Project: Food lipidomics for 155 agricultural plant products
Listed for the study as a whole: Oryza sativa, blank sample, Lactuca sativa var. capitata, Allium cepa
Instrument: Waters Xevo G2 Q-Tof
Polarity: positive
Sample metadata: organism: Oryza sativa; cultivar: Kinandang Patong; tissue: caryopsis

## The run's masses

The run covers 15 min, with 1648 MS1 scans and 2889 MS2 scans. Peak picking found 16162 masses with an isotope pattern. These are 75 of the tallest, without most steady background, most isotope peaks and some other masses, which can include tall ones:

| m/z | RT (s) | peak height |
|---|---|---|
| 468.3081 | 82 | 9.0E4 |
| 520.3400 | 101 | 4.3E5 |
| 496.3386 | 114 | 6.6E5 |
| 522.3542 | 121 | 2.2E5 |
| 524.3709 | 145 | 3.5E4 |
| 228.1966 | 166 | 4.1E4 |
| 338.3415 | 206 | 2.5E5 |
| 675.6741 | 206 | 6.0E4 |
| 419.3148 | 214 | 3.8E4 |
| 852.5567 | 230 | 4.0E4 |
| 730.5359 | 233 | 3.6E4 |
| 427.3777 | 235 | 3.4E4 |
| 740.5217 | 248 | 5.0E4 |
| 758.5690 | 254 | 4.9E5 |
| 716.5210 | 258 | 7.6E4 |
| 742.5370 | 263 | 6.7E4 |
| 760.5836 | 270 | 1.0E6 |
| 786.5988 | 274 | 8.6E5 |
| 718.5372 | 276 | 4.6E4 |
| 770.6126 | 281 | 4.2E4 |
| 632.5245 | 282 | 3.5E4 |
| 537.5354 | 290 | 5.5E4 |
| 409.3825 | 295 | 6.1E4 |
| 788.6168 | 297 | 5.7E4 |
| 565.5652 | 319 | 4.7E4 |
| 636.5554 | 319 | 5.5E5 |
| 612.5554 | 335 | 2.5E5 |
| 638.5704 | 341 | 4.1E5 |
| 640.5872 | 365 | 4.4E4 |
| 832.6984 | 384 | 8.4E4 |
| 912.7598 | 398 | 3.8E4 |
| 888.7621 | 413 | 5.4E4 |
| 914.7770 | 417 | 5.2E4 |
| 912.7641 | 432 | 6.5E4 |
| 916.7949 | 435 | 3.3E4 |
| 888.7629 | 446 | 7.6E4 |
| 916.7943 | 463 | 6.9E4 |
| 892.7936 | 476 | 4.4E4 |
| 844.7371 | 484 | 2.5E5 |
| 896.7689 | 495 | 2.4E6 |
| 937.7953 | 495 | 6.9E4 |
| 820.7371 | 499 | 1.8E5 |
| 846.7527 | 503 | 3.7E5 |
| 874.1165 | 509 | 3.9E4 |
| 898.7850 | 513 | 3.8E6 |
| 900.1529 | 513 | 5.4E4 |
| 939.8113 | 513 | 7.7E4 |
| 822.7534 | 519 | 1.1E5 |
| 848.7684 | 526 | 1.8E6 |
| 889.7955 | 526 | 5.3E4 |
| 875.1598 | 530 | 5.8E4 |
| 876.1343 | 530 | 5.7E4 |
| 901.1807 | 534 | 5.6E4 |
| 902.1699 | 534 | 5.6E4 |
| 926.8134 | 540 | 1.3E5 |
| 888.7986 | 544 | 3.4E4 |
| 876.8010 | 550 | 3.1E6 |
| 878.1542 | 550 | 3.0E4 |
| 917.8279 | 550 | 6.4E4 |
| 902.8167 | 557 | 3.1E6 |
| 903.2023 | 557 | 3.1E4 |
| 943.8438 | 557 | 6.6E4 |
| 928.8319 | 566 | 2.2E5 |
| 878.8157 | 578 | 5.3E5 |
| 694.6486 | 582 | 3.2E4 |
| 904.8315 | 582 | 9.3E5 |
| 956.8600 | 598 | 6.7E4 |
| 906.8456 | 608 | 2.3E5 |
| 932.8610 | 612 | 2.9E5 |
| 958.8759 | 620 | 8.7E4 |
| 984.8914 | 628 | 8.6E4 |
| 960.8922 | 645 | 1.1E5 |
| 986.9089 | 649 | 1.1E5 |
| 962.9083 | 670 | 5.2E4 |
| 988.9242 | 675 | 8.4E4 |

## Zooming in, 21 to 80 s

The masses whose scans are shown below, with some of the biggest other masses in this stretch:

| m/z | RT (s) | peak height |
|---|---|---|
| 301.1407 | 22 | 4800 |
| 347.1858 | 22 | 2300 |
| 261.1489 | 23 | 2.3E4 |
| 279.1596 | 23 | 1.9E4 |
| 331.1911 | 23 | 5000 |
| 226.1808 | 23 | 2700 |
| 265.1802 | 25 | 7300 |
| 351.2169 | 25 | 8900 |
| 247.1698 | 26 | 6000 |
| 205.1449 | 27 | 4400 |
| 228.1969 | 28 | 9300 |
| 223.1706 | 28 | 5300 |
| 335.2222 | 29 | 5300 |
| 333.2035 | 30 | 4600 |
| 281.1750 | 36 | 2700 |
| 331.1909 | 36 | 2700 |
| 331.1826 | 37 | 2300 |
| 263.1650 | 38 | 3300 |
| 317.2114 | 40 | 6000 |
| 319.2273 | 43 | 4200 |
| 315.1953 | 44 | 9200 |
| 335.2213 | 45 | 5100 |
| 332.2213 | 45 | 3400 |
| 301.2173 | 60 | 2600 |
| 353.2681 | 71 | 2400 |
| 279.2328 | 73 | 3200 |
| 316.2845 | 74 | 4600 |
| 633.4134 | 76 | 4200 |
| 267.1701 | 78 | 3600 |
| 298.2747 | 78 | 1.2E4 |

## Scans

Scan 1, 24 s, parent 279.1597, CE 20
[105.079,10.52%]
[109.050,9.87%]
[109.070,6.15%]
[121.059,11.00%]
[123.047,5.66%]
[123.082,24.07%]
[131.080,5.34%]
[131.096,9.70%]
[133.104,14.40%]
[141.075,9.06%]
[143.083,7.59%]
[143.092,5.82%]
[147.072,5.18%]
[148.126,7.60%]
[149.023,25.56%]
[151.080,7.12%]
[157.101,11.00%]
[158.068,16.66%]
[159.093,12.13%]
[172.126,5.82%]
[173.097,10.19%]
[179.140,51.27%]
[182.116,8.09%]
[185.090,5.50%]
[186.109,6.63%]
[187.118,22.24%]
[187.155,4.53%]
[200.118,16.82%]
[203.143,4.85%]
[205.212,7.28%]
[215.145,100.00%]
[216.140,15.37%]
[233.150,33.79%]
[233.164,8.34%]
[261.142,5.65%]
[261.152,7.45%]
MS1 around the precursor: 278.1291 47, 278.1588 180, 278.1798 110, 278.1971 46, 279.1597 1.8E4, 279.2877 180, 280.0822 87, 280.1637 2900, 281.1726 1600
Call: Tentative composition C16H23O4+.

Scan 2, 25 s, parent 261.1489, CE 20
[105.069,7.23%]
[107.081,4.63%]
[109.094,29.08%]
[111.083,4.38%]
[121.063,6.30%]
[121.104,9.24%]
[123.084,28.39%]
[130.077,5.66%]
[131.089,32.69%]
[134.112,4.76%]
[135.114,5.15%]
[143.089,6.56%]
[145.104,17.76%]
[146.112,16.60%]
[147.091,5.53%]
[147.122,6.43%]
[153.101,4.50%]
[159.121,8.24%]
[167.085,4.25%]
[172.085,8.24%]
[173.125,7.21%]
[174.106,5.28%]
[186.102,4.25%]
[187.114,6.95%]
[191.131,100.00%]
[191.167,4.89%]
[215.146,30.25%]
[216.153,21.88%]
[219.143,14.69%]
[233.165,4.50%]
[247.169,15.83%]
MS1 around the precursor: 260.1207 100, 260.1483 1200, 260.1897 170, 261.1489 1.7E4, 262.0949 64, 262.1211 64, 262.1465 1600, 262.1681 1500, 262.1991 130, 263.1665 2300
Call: Tentative composition C16H21O3+. Another ion of the same compound would help confirm this. Much of the strong signal is not assigned to this ion.

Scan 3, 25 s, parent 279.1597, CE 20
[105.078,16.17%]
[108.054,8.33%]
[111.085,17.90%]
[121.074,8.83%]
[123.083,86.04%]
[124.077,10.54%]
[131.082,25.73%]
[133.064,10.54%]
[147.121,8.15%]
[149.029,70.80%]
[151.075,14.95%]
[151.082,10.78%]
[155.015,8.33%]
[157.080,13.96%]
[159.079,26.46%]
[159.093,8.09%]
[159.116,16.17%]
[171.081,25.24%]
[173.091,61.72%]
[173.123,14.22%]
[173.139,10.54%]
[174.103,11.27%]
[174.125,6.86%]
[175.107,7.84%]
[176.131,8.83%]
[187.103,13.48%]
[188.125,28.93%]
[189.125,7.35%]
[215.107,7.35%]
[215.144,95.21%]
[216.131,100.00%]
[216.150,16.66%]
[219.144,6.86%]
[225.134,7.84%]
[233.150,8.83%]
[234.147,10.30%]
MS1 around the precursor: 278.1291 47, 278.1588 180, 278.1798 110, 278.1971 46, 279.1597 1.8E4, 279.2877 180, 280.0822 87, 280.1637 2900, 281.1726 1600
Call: Tentative composition C16H23O4+. Another ion of the same compound would help confirm this. Much of the strong signal is not assigned to this ion.

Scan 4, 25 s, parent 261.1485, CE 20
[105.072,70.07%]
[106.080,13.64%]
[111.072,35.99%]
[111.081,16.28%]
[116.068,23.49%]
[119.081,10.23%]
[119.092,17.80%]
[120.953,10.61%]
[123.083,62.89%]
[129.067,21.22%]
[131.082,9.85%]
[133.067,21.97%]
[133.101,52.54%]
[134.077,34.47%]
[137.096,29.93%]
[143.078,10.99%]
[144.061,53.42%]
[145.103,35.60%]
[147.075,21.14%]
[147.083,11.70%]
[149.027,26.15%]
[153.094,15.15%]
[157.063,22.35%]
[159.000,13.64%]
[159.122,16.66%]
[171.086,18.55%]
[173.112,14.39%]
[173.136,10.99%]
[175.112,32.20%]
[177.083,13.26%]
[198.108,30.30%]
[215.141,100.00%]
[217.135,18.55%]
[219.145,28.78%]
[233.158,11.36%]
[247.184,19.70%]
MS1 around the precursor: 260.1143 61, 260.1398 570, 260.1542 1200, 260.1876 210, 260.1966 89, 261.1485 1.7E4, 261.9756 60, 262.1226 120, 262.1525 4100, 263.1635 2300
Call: Tentative composition C16H21O3+. Much of the strong signal is not assigned to this ion.

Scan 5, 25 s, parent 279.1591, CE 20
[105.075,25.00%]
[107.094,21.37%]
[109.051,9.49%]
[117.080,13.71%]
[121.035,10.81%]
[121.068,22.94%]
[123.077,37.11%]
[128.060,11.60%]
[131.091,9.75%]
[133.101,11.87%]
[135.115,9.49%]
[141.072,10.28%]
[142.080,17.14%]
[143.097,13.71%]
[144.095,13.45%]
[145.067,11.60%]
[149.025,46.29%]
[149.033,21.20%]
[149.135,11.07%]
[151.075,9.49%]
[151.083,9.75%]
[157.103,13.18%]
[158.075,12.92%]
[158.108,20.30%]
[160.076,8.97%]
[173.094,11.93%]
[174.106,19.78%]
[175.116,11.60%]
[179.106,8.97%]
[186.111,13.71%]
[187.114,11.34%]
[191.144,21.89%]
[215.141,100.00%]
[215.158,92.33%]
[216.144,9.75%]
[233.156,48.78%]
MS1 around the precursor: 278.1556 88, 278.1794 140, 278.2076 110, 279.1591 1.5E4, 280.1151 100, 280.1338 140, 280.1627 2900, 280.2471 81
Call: Tentative composition C16H23O4+. Much of the strong signal is not assigned to this ion.

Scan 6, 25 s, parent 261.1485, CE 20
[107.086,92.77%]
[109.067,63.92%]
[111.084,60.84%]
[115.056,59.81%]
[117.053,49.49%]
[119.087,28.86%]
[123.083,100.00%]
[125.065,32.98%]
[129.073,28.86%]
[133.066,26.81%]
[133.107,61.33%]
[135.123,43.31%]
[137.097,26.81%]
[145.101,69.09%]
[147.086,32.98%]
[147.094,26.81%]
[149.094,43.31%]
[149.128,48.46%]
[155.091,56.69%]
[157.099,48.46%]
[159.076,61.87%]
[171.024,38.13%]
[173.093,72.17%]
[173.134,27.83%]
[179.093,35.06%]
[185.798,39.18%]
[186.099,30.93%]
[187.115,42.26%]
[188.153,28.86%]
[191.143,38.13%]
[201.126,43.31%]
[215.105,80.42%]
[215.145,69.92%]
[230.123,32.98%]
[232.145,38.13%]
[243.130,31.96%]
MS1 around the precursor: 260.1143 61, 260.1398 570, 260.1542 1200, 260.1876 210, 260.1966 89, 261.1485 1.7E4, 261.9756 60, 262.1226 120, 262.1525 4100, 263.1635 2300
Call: Composition C16H21O3+; not identified further. Much of the strong signal is not assigned to this ion.

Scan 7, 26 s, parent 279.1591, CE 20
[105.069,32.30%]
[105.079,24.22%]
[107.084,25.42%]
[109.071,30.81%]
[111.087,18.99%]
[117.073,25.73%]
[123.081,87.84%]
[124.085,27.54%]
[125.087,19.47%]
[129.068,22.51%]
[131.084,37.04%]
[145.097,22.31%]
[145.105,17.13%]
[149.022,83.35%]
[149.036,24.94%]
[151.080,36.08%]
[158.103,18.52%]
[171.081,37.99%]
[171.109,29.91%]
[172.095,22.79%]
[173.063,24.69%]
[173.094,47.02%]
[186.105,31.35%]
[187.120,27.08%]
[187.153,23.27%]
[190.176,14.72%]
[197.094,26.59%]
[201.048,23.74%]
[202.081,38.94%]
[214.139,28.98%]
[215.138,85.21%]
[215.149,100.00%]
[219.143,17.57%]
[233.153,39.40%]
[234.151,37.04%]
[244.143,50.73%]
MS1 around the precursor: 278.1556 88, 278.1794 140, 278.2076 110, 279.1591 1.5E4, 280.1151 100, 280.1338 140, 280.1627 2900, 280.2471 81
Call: Tentative composition C16H23O4+. Much of the strong signal is not assigned to this ion.

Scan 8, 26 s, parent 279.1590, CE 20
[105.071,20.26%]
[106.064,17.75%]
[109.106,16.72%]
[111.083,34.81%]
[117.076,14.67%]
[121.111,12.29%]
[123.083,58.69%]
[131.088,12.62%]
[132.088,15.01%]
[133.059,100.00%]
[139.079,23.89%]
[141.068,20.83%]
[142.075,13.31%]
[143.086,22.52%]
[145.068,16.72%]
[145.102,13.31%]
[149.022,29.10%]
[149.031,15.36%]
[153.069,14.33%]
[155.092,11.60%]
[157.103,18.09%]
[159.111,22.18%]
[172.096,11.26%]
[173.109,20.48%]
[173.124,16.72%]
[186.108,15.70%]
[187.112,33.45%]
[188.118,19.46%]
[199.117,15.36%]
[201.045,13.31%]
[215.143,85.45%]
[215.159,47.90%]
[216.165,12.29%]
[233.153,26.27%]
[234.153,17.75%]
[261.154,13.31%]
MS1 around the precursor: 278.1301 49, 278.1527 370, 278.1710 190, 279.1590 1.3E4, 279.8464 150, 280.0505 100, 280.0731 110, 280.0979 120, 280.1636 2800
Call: Composition C16H23O4+; not identified further. Much of the strong signal is not assigned to this ion.

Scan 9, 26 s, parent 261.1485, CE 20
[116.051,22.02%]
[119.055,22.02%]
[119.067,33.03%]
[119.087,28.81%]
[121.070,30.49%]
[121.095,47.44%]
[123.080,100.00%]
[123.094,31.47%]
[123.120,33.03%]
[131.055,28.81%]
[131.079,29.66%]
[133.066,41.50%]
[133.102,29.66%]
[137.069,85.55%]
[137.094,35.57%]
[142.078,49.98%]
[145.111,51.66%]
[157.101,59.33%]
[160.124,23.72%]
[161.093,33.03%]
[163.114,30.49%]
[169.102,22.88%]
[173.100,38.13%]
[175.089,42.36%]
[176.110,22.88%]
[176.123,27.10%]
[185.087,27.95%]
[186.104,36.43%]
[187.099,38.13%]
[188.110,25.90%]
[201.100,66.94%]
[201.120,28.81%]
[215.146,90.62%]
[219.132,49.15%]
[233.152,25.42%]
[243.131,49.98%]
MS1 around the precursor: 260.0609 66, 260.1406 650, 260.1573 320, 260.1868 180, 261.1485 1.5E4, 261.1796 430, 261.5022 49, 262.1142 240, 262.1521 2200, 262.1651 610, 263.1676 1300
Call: Tentative composition C16H21O3+. Much of the strong signal is not assigned to this ion.

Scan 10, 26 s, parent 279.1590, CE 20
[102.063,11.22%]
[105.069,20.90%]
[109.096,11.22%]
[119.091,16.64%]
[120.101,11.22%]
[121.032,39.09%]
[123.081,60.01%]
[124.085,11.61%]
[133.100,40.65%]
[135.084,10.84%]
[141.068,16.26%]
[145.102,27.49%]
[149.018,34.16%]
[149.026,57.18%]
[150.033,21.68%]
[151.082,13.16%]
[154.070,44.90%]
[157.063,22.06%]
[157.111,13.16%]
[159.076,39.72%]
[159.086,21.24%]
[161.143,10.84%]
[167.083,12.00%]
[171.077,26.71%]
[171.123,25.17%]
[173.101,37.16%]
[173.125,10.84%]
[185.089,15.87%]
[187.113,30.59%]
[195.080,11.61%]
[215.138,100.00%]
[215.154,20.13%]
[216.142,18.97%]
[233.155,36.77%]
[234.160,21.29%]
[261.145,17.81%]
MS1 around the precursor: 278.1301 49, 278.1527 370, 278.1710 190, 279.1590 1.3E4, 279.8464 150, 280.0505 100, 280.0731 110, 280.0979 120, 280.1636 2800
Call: Composition C16H23O4+; not identified further. Much of the strong signal is not assigned to this ion.

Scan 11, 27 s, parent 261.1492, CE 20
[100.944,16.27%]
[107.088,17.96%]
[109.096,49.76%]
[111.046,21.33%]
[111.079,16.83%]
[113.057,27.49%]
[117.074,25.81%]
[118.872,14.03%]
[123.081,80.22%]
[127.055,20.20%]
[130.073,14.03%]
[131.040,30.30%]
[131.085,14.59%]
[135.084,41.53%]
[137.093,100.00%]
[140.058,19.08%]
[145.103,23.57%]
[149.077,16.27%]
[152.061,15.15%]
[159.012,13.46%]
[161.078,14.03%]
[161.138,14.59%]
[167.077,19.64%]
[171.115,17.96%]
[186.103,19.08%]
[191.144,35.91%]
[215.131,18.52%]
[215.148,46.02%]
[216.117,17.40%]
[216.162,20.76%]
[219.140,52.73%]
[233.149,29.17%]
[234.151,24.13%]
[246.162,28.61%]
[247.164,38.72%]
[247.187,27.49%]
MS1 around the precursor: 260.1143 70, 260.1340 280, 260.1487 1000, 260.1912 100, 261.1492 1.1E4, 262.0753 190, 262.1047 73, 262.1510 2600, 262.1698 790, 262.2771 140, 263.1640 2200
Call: Tentative composition C16H21O3+. Another ion of the same compound would help confirm this. Much of the strong signal is not assigned to this ion.

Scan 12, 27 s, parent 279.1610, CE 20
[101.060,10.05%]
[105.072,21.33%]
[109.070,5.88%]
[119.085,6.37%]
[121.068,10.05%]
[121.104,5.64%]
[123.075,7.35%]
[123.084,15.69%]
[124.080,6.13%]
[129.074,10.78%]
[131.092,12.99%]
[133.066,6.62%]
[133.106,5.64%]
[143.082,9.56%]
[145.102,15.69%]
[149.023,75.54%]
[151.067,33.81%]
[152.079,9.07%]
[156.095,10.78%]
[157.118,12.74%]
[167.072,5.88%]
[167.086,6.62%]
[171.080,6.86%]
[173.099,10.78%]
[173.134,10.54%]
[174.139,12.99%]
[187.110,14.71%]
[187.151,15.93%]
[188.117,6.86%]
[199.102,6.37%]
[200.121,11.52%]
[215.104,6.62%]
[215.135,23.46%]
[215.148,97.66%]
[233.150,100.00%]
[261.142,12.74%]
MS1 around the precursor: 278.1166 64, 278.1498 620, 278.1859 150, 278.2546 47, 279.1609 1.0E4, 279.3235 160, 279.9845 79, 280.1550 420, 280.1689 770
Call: Neutral losses: CH2O2 + H2O to 215.148. Small ions: 173.134 C13H17+, 167.072 C9H11O3+, 145.102 C11H13+.

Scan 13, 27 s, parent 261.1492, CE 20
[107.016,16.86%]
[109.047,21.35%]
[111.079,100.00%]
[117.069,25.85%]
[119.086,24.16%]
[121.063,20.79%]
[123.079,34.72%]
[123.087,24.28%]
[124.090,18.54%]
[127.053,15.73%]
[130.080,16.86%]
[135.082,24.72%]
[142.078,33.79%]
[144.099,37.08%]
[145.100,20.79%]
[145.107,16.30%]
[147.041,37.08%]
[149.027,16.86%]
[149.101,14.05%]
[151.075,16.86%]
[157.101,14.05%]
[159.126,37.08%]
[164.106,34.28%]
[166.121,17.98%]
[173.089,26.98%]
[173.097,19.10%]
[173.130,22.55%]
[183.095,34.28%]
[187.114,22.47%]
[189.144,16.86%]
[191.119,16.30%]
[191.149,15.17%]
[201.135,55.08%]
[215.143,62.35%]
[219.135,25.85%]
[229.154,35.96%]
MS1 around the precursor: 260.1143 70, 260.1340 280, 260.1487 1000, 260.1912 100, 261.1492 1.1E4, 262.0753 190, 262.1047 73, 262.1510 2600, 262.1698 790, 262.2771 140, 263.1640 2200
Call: Tentative composition C16H21O3+. Another ion of the same compound would help confirm this. Much of the strong signal is not assigned to this ion.

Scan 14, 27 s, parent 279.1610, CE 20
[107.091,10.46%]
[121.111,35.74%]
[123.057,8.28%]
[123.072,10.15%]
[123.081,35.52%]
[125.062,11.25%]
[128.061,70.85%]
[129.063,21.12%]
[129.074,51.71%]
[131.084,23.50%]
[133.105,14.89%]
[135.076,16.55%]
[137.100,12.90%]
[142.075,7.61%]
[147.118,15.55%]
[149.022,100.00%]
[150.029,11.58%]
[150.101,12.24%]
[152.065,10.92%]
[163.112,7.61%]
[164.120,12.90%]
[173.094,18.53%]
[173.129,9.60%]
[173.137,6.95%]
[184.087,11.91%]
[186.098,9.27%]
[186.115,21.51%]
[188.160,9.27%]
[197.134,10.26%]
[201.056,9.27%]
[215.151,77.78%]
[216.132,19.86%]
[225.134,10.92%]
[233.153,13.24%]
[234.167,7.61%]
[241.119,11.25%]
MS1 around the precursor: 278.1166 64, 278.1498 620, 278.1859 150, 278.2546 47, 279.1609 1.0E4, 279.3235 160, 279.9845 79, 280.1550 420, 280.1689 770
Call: Neutral losses: C6H10O4 to 133.105. Small ions: 147.118 C11H15+.

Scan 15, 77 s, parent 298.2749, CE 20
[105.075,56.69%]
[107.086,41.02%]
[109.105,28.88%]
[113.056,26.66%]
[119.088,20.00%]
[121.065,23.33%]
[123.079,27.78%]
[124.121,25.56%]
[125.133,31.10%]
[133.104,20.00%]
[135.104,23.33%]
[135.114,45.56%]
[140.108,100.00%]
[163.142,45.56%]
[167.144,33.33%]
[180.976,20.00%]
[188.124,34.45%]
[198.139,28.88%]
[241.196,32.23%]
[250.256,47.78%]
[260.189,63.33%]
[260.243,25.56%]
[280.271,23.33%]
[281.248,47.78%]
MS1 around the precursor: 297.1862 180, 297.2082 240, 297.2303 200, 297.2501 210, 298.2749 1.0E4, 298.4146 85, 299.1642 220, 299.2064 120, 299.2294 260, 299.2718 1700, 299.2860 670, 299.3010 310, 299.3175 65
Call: Tentative composition C18H36NO2+. Much of the strong signal is not assigned to this ion.

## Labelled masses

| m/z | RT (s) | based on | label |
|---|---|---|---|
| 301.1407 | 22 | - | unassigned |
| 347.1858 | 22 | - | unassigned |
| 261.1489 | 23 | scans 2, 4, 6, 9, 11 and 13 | tentatively C16H21O3+ (the spectrum may be mixed) |
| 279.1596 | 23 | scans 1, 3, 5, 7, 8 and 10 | tentatively C16H23O4+ |
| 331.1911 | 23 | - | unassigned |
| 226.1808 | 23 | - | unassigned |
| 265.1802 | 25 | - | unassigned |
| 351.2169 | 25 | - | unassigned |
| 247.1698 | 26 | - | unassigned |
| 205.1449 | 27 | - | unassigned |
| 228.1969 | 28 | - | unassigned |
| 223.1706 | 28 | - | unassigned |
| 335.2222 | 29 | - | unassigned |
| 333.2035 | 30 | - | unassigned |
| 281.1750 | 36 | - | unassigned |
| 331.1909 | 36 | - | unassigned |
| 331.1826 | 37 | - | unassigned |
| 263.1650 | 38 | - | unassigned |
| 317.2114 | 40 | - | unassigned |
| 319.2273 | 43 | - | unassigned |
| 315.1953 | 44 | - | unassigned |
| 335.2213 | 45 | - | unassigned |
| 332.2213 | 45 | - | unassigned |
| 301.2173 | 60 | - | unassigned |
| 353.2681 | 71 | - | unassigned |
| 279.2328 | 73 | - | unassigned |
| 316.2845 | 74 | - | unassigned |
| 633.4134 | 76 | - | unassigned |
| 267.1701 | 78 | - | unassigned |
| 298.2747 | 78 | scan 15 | tentatively C18H36NO2+ (the spectrum may be mixed) |